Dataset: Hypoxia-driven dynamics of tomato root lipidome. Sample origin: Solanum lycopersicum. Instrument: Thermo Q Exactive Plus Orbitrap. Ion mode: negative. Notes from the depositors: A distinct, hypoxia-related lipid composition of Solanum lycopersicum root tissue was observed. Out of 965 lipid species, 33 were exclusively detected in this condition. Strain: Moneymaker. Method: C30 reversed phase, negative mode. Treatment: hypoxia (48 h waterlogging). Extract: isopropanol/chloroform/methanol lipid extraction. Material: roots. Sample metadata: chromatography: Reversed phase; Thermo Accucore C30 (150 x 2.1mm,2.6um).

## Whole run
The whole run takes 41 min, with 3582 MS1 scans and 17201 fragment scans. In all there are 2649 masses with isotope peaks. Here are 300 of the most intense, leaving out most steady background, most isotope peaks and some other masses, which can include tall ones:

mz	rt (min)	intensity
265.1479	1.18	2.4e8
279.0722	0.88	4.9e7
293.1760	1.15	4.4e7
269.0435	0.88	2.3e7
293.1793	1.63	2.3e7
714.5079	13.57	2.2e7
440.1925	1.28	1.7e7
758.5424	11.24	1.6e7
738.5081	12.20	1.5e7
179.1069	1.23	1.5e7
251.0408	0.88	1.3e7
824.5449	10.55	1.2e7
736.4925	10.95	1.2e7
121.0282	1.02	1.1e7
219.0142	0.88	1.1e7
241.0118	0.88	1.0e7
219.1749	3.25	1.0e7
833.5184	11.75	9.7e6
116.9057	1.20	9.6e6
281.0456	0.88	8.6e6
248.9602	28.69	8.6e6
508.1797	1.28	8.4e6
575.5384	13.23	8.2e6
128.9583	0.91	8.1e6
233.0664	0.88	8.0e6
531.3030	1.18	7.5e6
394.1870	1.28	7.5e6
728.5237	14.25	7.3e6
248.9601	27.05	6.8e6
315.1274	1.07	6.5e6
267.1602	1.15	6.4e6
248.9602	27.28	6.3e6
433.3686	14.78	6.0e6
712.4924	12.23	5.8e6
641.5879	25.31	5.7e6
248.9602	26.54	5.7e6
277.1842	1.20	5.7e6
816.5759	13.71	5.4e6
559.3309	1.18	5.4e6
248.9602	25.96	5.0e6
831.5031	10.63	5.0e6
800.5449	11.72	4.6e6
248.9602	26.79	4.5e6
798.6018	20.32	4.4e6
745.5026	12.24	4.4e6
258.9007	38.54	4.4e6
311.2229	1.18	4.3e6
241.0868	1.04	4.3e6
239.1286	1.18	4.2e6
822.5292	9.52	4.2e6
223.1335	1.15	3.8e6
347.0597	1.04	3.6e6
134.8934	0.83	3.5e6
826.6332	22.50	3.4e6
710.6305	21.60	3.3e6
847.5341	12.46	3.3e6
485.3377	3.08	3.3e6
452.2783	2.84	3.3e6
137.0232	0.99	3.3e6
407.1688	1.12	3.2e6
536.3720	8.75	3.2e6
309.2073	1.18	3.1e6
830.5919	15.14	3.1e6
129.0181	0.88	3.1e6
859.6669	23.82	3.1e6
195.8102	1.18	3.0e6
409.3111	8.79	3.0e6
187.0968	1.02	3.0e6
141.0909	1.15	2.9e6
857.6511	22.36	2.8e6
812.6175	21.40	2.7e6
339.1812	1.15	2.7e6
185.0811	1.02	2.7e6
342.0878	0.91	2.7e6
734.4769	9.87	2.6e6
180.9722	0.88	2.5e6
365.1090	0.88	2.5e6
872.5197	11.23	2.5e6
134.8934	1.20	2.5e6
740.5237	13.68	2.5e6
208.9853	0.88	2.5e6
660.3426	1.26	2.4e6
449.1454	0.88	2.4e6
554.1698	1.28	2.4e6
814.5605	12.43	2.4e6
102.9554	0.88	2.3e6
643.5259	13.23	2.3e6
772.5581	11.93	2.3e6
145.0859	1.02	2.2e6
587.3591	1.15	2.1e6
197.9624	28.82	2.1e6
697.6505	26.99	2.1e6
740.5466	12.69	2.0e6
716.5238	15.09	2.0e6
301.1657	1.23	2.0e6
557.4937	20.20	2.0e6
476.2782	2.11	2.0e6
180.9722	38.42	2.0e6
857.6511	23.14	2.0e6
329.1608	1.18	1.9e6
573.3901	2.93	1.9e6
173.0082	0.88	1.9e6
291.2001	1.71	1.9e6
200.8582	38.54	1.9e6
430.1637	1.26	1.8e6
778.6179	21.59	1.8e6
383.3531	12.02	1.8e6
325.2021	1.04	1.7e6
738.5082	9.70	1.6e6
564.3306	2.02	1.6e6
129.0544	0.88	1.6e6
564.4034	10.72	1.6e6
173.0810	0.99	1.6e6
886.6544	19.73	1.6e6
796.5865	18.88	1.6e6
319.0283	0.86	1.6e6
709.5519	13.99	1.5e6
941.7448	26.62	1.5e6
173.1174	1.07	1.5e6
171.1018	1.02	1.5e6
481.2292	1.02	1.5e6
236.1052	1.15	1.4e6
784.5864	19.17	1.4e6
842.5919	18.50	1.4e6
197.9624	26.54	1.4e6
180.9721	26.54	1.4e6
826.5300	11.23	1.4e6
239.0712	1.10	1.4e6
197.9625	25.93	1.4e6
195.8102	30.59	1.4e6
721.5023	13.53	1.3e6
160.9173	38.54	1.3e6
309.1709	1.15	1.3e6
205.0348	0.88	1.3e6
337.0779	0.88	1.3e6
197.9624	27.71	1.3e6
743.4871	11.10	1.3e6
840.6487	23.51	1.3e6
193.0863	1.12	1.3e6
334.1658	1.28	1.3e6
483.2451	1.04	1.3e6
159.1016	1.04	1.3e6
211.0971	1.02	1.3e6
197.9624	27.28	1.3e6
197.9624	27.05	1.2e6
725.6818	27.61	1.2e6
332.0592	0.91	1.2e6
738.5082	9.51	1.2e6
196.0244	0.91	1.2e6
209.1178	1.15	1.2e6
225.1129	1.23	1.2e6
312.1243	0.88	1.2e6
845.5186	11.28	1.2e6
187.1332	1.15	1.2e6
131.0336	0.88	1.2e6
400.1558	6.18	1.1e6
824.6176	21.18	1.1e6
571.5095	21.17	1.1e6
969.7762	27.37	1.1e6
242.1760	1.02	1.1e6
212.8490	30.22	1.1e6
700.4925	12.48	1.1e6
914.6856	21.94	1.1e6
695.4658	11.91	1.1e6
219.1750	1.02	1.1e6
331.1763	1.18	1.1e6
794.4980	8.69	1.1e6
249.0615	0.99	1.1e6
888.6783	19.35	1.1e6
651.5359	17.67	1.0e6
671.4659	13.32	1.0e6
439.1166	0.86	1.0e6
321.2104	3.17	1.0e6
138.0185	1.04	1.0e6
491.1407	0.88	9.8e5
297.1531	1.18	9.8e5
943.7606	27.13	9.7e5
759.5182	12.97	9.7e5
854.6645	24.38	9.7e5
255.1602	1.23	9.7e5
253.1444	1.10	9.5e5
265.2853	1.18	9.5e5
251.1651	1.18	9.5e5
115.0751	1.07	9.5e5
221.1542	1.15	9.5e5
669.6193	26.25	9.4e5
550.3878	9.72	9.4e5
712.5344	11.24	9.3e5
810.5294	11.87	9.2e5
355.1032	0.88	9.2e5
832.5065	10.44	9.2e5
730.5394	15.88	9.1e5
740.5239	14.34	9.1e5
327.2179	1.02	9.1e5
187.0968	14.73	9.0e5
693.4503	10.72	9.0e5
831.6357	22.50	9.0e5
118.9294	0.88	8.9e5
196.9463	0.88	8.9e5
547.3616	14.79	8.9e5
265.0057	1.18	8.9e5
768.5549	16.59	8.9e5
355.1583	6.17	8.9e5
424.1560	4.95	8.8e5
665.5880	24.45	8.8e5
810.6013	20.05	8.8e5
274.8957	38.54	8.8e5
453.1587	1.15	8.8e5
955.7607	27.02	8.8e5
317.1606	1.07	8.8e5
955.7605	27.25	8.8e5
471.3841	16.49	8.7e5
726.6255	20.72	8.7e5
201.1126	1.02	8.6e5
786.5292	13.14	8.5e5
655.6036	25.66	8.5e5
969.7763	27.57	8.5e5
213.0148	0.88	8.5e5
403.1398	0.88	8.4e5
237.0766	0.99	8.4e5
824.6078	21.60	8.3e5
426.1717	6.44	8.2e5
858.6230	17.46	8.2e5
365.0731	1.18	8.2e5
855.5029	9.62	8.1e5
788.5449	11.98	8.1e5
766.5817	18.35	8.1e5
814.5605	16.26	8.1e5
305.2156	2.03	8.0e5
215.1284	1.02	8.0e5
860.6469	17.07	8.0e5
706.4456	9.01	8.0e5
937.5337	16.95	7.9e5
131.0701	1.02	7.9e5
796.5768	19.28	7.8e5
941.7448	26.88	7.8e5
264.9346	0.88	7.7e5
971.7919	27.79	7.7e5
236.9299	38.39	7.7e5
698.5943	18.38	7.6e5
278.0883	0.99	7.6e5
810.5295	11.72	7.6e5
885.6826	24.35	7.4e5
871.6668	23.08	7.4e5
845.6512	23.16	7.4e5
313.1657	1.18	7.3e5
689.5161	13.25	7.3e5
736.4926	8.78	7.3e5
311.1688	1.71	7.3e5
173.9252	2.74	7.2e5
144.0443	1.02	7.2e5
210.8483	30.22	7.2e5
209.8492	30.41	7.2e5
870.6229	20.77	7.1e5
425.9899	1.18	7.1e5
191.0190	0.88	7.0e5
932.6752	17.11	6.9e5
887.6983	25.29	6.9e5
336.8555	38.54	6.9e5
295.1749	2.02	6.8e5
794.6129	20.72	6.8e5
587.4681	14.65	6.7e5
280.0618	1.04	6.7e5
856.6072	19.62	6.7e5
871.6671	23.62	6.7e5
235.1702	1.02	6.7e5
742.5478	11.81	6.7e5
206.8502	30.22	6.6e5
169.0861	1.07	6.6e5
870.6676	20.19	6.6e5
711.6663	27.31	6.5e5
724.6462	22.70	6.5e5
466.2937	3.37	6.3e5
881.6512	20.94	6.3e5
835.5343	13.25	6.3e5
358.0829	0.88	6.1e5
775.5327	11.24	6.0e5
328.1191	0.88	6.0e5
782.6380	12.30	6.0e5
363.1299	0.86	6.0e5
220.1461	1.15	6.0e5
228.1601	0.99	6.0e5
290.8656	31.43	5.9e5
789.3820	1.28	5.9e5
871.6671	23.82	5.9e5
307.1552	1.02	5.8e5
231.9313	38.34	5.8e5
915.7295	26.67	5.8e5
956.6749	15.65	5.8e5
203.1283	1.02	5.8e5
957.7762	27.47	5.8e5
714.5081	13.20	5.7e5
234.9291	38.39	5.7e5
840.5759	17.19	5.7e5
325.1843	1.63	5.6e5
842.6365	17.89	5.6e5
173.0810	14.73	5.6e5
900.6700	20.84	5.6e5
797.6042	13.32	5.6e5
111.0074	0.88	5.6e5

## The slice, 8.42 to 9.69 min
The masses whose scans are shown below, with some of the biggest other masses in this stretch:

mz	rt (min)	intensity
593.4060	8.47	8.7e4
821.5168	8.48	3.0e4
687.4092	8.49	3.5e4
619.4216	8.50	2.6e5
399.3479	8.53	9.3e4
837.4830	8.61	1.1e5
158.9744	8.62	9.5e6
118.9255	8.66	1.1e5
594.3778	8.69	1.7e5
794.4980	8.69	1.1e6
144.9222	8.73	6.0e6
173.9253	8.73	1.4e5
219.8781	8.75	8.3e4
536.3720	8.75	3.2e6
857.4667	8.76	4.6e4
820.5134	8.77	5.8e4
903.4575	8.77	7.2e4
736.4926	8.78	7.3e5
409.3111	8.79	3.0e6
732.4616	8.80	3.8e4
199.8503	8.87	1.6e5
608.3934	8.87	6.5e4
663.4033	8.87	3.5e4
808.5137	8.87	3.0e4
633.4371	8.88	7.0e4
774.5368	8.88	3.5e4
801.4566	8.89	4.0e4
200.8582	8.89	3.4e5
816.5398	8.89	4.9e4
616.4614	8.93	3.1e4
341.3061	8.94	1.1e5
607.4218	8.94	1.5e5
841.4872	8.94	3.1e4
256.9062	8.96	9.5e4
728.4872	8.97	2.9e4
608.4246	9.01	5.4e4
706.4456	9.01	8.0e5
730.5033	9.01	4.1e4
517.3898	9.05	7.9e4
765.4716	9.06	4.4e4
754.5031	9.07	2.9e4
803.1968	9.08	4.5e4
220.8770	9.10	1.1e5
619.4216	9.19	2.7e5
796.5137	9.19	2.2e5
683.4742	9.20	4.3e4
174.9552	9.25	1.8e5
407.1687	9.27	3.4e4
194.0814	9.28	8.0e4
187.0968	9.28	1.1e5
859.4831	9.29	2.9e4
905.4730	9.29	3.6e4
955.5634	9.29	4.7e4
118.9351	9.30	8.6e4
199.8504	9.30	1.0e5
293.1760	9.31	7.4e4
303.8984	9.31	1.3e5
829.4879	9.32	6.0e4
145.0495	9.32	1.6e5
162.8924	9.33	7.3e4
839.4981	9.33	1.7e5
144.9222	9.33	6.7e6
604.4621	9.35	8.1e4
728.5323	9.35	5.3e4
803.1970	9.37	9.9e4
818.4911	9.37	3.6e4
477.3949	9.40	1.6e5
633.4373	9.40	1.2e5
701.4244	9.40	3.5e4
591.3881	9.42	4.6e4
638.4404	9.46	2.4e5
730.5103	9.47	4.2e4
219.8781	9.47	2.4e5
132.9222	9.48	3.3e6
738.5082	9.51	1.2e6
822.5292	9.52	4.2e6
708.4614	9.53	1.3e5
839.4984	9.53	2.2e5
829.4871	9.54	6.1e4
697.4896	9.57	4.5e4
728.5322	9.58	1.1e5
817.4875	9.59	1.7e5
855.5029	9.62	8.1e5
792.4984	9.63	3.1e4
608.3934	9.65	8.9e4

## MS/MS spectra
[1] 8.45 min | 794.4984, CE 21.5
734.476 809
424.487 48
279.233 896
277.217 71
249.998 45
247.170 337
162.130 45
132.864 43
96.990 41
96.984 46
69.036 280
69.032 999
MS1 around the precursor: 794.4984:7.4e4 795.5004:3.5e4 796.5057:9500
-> Lipid: PC 16:4_18:2 (C42H72NO8P, [M+HCOO]-).
Peak assignments: 247.170 = C16H23O2- | 277.217 = C18H29O2- | 279.233 = C18H31O2- | 734.476 = C41H69NO8P- (loss of C2H4O2)

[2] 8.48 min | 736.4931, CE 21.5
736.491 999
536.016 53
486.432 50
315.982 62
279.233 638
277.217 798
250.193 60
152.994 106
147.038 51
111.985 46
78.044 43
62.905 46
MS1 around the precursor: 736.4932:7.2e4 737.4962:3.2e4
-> Ion C41H71NO8P-, likely [M-H]- of C41H72NO8P; structure open. Confidence 0.97.
Peak assignments: 277.217 = C18H29O2- | 279.233 = C18H31O2- | 486.432 = C32H56NO2- | 736.491 = precursor

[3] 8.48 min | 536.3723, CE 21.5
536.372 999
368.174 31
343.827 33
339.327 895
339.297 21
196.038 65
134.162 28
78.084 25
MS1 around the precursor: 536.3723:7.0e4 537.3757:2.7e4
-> Level 3: LPE 22:0 | C27H56NO7P | [M-H]-. Branching and the place of the chain on the backbone are not determined.
Peak assignments: 196.038 = C5H11NO5P- | 339.327 = C22H43O2- (loss of C5H12NO5P) | 536.372 = precursor

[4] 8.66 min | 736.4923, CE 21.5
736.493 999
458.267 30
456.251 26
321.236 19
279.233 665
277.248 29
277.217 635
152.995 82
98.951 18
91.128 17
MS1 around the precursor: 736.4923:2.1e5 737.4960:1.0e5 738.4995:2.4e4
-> Ion C41H71NO8P-, likely [M-H]- of C41H72NO8P; structure open. Confidence 0.99. Likely class: Glycerophospholipids.
Peak assignments: 277.217 = C18H29O2- | 279.233 = C18H31O2- | 458.267 = C23H41NO6P- | 736.493 = precursor

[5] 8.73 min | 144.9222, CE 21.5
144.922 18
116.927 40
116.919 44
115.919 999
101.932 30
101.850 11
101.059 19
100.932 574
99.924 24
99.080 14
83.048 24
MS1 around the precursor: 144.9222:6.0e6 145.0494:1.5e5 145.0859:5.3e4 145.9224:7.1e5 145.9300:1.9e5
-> Reads as inorganic or metal-containing ion. Confidence 0.80.

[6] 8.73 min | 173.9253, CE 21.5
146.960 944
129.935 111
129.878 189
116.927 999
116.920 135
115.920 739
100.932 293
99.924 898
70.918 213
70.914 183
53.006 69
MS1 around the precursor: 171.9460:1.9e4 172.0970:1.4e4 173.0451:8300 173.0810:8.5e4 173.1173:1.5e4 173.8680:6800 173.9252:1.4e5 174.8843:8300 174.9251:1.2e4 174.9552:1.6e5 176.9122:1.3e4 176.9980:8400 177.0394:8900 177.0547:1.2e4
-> Reads as inorganic or metal-containing ion. Confidence 0.80.

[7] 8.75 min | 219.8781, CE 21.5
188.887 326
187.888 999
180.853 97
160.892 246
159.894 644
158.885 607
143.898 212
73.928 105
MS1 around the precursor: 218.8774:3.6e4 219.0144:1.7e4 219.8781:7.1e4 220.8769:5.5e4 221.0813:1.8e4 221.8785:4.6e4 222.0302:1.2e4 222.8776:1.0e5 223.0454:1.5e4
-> Reads as inorganic or metal-containing ion. Confidence 0.80.

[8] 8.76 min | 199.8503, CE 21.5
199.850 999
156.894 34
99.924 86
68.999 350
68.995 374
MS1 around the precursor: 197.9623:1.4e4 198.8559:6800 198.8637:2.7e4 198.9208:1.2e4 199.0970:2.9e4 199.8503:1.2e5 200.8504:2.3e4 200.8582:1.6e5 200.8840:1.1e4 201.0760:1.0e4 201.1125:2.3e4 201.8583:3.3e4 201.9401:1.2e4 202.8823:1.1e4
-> Reads as inorganic or metal-containing ion. A better scan would help confirm this. Confidence 0.78.

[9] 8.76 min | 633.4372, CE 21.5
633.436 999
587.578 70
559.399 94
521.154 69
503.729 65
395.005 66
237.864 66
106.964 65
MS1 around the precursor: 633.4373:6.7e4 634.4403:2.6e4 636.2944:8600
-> Best ion formula, uncertain: C37H61O8-.

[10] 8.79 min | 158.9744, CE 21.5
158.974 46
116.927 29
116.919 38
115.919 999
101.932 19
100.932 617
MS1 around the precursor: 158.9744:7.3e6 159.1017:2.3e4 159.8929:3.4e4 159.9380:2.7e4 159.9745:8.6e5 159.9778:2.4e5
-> Reads as inorganic or metal-containing ion. Confidence 0.80.

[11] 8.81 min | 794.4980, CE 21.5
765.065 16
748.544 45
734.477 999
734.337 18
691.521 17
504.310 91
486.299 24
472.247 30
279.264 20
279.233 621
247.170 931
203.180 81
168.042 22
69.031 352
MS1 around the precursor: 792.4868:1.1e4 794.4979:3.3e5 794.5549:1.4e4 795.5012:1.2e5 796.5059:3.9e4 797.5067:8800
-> The fragments point to phosphatidylcholine: PC 16:4_18:2, C42H72NO8P, [M+HCOO]-. Chain lengths come from the fragments; sn-positions and double-bond positions are open.
Peak assignments: 203.180 = C15H23- | 247.170 = C16H23O2- | 279.233 = C18H31O2- | 504.310 = C25H47NO7P- | 734.477 = C41H69NO8P- (loss of C2H4O2)

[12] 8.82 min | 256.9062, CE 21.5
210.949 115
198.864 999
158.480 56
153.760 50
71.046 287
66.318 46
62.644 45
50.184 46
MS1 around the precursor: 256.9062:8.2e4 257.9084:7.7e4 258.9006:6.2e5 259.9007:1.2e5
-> Reads as inorganic or metal-containing ion. A better scan would help confirm this. Confidence 0.78.

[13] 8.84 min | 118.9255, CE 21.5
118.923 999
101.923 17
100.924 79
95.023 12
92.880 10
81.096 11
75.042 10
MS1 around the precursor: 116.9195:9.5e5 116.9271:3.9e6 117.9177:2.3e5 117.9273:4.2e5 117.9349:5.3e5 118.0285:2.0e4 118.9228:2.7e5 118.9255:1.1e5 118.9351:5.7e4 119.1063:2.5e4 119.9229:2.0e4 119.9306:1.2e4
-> Reads as inorganic or metal-containing ion. Confidence 0.65.

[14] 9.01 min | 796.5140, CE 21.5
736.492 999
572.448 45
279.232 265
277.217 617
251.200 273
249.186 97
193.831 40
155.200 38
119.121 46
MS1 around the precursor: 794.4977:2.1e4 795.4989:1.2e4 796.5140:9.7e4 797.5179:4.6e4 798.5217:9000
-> phosphatidylcholine; PC 34:5; C42H74NO8P; [M+HCOO]-.
Peak assignments: 249.186 = C16H25O2- | 277.217 = C18H29O2- | 279.232 = C18H31O2- | 736.492 = C41H71NO8P- (loss of C2H4O2)

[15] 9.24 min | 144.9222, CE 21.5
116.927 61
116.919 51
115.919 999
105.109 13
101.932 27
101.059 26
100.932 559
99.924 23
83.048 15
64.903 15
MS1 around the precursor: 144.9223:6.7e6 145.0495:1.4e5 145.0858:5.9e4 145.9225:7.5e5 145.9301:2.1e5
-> Reads as inorganic or metal-containing ion. Confidence 0.80.

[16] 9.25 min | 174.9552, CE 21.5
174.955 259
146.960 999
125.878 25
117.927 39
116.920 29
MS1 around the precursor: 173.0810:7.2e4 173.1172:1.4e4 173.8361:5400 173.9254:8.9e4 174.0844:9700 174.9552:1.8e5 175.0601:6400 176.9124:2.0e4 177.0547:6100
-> Reads as inorganic or metal-containing ion. Confidence 0.80.

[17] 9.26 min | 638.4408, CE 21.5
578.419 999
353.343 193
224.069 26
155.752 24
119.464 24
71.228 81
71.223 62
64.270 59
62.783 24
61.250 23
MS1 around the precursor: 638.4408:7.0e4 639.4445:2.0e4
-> Ion formula C32H65NO9P-; adduct and structure open. Confidence 1.00. Likely class: Glycerophospholipids.
Peak assignments: 353.343 = C23H45O2- | 578.419 = C30H61NO7P- (loss of C2H4O2)

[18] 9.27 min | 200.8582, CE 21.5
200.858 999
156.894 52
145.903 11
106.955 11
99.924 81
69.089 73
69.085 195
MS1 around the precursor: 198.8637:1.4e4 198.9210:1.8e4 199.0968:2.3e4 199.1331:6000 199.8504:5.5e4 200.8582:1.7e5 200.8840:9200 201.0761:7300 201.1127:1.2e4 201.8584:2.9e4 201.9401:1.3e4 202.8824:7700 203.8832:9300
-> Reads as inorganic or metal-containing ion. A better scan would help confirm this. Confidence 0.78.

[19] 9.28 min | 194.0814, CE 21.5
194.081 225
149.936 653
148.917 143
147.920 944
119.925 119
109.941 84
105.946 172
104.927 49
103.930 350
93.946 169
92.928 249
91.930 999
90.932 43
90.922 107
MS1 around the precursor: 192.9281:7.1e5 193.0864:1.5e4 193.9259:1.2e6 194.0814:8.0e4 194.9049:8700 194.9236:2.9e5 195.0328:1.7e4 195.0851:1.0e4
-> Reads as inorganic or metal-containing ion. Confidence 0.80. The spectrum may be mixed.

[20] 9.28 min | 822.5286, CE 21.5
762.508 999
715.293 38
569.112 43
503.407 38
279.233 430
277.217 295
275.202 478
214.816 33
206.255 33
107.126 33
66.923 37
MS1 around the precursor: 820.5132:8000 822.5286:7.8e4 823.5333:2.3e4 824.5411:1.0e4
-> Level 3: PC 36:6 | C44H76NO8P | [M+HCOO]-.
Peak assignments: 275.202 = C18H27O2- | 277.217 = C18H29O2- | 279.233 = C18H31O2- | 762.508 = C43H73NO8P- (loss of C2H4O2)

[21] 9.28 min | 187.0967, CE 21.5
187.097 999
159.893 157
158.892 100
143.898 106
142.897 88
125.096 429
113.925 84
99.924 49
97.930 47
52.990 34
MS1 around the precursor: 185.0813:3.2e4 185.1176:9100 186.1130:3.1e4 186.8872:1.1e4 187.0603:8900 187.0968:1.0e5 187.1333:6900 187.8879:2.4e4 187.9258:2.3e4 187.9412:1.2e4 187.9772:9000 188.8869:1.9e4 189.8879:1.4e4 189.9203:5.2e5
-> Reads as inorganic or metal-containing ion. A better scan would help confirm this. Confidence 0.78.

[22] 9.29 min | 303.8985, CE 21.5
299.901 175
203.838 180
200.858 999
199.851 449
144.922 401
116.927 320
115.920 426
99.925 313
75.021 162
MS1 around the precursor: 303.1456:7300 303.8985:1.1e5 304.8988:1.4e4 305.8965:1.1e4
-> Reads as inorganic or metal-containing ion. Confidence 0.80.

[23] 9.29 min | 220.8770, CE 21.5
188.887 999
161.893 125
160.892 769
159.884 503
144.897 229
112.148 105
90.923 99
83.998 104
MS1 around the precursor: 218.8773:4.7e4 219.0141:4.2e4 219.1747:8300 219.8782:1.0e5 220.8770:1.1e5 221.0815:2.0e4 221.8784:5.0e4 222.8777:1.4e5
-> Reads as inorganic or metal-containing ion. Confidence 0.80.

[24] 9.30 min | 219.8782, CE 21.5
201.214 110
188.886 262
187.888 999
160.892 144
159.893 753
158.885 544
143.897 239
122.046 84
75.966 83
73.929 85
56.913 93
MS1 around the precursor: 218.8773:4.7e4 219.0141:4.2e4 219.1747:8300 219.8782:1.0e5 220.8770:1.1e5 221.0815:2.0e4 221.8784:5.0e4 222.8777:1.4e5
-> Reads as inorganic or metal-containing ion. Confidence 0.80.

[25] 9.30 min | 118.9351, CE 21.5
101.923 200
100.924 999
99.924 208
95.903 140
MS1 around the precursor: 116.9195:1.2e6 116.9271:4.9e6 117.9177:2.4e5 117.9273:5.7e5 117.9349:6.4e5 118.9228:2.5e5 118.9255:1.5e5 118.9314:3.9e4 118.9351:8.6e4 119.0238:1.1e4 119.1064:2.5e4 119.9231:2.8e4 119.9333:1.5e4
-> Reads as inorganic or metal-containing ion. A better scan would help confirm this. Confidence 0.78. The spectrum may be mixed.

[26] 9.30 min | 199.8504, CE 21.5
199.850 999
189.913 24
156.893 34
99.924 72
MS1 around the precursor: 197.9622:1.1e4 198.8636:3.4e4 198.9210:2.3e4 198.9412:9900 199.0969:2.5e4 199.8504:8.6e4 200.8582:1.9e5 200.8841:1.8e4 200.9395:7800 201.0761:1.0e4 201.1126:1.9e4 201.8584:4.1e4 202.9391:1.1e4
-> Reads as inorganic or metal-containing ion. A better scan would help confirm this. Confidence 0.78.

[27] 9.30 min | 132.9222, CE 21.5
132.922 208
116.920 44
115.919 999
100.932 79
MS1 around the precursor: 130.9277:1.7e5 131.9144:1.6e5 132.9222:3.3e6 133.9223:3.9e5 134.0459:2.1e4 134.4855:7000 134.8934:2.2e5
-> Reads as inorganic or metal-containing ion. A better scan would help confirm this. Confidence 0.78.

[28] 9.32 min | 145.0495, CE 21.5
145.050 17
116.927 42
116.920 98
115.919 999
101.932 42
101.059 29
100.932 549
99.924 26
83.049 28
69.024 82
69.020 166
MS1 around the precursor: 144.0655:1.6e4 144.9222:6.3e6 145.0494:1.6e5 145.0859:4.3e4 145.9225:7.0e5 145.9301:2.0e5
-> Reads as inorganic or metal-containing ion. Confidence 0.80. The spectrum may be mixed.

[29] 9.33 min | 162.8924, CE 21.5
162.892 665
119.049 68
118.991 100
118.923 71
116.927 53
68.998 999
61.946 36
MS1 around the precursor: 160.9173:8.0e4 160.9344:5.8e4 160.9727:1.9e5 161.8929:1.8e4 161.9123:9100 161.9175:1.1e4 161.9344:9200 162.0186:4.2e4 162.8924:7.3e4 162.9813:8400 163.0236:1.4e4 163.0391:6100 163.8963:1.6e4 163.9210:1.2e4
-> Reads as inorganic or metal-containing ion. A better scan would help confirm this. Confidence 0.78.

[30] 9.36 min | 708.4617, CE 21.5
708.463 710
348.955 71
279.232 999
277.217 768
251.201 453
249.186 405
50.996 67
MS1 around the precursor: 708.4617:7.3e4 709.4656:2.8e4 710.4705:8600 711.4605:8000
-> Ion C39H67NO8P-, likely [M-H]- of C39H68NO8P; structure open. Confidence 1.00. Likely class: Glycerophospholipids.
Peak assignments: 249.186 = C16H25O2- | 251.201 = C16H27O2- | 277.217 = C18H29O2- | 279.232 = C18H31O2- | 708.463 = precursor

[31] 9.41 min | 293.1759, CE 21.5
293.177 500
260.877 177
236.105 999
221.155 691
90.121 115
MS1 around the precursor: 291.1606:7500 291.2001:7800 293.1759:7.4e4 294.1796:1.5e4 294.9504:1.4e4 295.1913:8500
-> Ion C17H25O4-, likely [M-H]- of C17H26O4; structure open. Confidence 0.99.
Peak assignments: 221.155 = C14H21O2- (loss of C3H4O2) | 236.105 = C13H16O4-• | 293.177 = precursor
Chance of each structure for C17H26O4 [M-H]-: CC(C)(C)C1=CC(O)(CCC(=O)O)C=C(C(C)(C)C)C1=O, p=37% | CCOC(=O)C1=CC(O)(C(C)(C)C)C(=O)C(C(C)(C)C)=C1, p=4% | (3,5-ditert-butyl-4-hydroxyphenyl) 3-hydroxypropanoate, CC(C)(C)c1cc(OC(=O)CCO)cc(C(C)(C)C)c1O, p=4% | something else, p=55%

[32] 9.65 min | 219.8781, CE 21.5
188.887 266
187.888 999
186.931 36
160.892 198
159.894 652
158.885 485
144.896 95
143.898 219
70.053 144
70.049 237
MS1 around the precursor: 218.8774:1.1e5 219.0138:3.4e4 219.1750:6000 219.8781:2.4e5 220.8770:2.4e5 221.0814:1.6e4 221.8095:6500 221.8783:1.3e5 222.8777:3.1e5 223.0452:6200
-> Reads as inorganic or metal-containing ion. Confidence 0.80.

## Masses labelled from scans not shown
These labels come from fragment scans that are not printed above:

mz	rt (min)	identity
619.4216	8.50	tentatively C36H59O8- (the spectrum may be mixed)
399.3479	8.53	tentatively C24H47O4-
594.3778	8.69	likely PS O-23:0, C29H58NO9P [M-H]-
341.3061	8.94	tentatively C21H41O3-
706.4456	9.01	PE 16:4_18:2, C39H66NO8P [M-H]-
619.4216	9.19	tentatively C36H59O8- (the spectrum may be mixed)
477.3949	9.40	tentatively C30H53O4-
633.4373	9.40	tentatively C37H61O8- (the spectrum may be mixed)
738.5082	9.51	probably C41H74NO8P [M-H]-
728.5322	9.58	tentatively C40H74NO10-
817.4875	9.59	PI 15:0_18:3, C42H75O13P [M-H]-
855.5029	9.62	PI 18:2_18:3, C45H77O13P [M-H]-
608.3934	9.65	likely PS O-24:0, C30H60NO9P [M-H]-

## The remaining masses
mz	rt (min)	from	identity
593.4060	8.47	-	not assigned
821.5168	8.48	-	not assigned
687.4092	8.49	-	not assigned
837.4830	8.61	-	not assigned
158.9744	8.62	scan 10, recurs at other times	probably an inorganic or metal-containing ion (perhaps background, or a peak's tail)
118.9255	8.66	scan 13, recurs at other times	probably an inorganic or metal-containing ion (perhaps background, or a peak's tail)
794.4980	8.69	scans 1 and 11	PC 16:4_18:2, C42H72NO8P [M+HCOO]-
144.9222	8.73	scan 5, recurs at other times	probably an inorganic or metal-containing ion (perhaps background, or a peak's tail)
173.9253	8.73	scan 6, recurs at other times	probably an inorganic or metal-containing ion (perhaps background, or a peak's tail)
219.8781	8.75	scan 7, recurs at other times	probably an inorganic or metal-containing ion (perhaps background, or a peak's tail)
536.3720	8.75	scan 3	LPE 22:0, C27H56NO7P [M-H]-
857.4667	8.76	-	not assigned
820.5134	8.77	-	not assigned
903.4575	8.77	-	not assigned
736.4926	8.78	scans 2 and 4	probably C41H72NO8P [M-H]-
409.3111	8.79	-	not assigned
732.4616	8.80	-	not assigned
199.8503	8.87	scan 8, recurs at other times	probably an inorganic or metal-containing ion (perhaps background, or a peak's tail)
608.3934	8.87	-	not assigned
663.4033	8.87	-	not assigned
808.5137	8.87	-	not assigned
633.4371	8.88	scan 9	tentatively C37H61O8-
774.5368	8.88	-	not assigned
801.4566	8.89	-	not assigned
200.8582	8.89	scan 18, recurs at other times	probably an inorganic or metal-containing ion (perhaps background, or a peak's tail)
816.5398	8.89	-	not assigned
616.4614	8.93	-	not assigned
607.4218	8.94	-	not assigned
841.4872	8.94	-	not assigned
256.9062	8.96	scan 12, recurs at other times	probably an inorganic or metal-containing ion (perhaps background, or a peak's tail)
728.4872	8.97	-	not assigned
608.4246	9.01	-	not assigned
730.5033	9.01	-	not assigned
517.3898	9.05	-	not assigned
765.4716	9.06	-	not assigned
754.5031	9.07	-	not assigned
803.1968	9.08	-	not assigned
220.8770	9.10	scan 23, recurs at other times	probably an inorganic or metal-containing ion (perhaps background, or a peak's tail)
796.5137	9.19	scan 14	PC 34:5, C42H74NO8P [M+HCOO]-
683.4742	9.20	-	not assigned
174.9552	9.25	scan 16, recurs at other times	probably an inorganic or metal-containing ion (perhaps background, or a peak's tail)
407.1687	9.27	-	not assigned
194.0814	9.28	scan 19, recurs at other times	probably an inorganic or metal-containing ion (perhaps background, or a peak's tail)
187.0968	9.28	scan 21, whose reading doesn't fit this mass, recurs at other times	not assigned (perhaps background, or a peak's tail)
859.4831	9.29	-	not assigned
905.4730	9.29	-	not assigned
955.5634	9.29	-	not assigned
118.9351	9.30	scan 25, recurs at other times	probably an inorganic or metal-containing ion (perhaps background, or a peak's tail)
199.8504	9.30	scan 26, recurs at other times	probably an inorganic or metal-containing ion (perhaps background, or a peak's tail)
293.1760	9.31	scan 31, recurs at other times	probably C17H26O4 [M-H]- (perhaps background, or a peak's tail)
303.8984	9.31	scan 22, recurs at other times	probably an inorganic or metal-containing ion (perhaps background, or a peak's tail)
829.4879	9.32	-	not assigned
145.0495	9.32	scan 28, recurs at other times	probably an inorganic or metal-containing ion (perhaps background, or a peak's tail)
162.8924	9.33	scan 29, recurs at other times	probably an inorganic or metal-containing ion (perhaps background, or a peak's tail)
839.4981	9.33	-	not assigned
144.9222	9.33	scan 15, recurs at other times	probably an inorganic or metal-containing ion (perhaps background, or a peak's tail)
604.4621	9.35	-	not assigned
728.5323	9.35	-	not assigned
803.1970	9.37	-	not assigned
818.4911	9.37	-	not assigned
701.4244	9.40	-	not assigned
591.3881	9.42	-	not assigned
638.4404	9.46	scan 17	C32H65NO9P-
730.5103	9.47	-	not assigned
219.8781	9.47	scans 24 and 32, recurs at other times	probably an inorganic or metal-containing ion (perhaps background, or a peak's tail)
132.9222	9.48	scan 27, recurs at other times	probably an inorganic or metal-containing ion (perhaps background, or a peak's tail)
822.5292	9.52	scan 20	PC 36:6, C44H76NO8P [M+HCOO]-
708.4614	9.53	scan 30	probably C39H68NO8P [M-H]-
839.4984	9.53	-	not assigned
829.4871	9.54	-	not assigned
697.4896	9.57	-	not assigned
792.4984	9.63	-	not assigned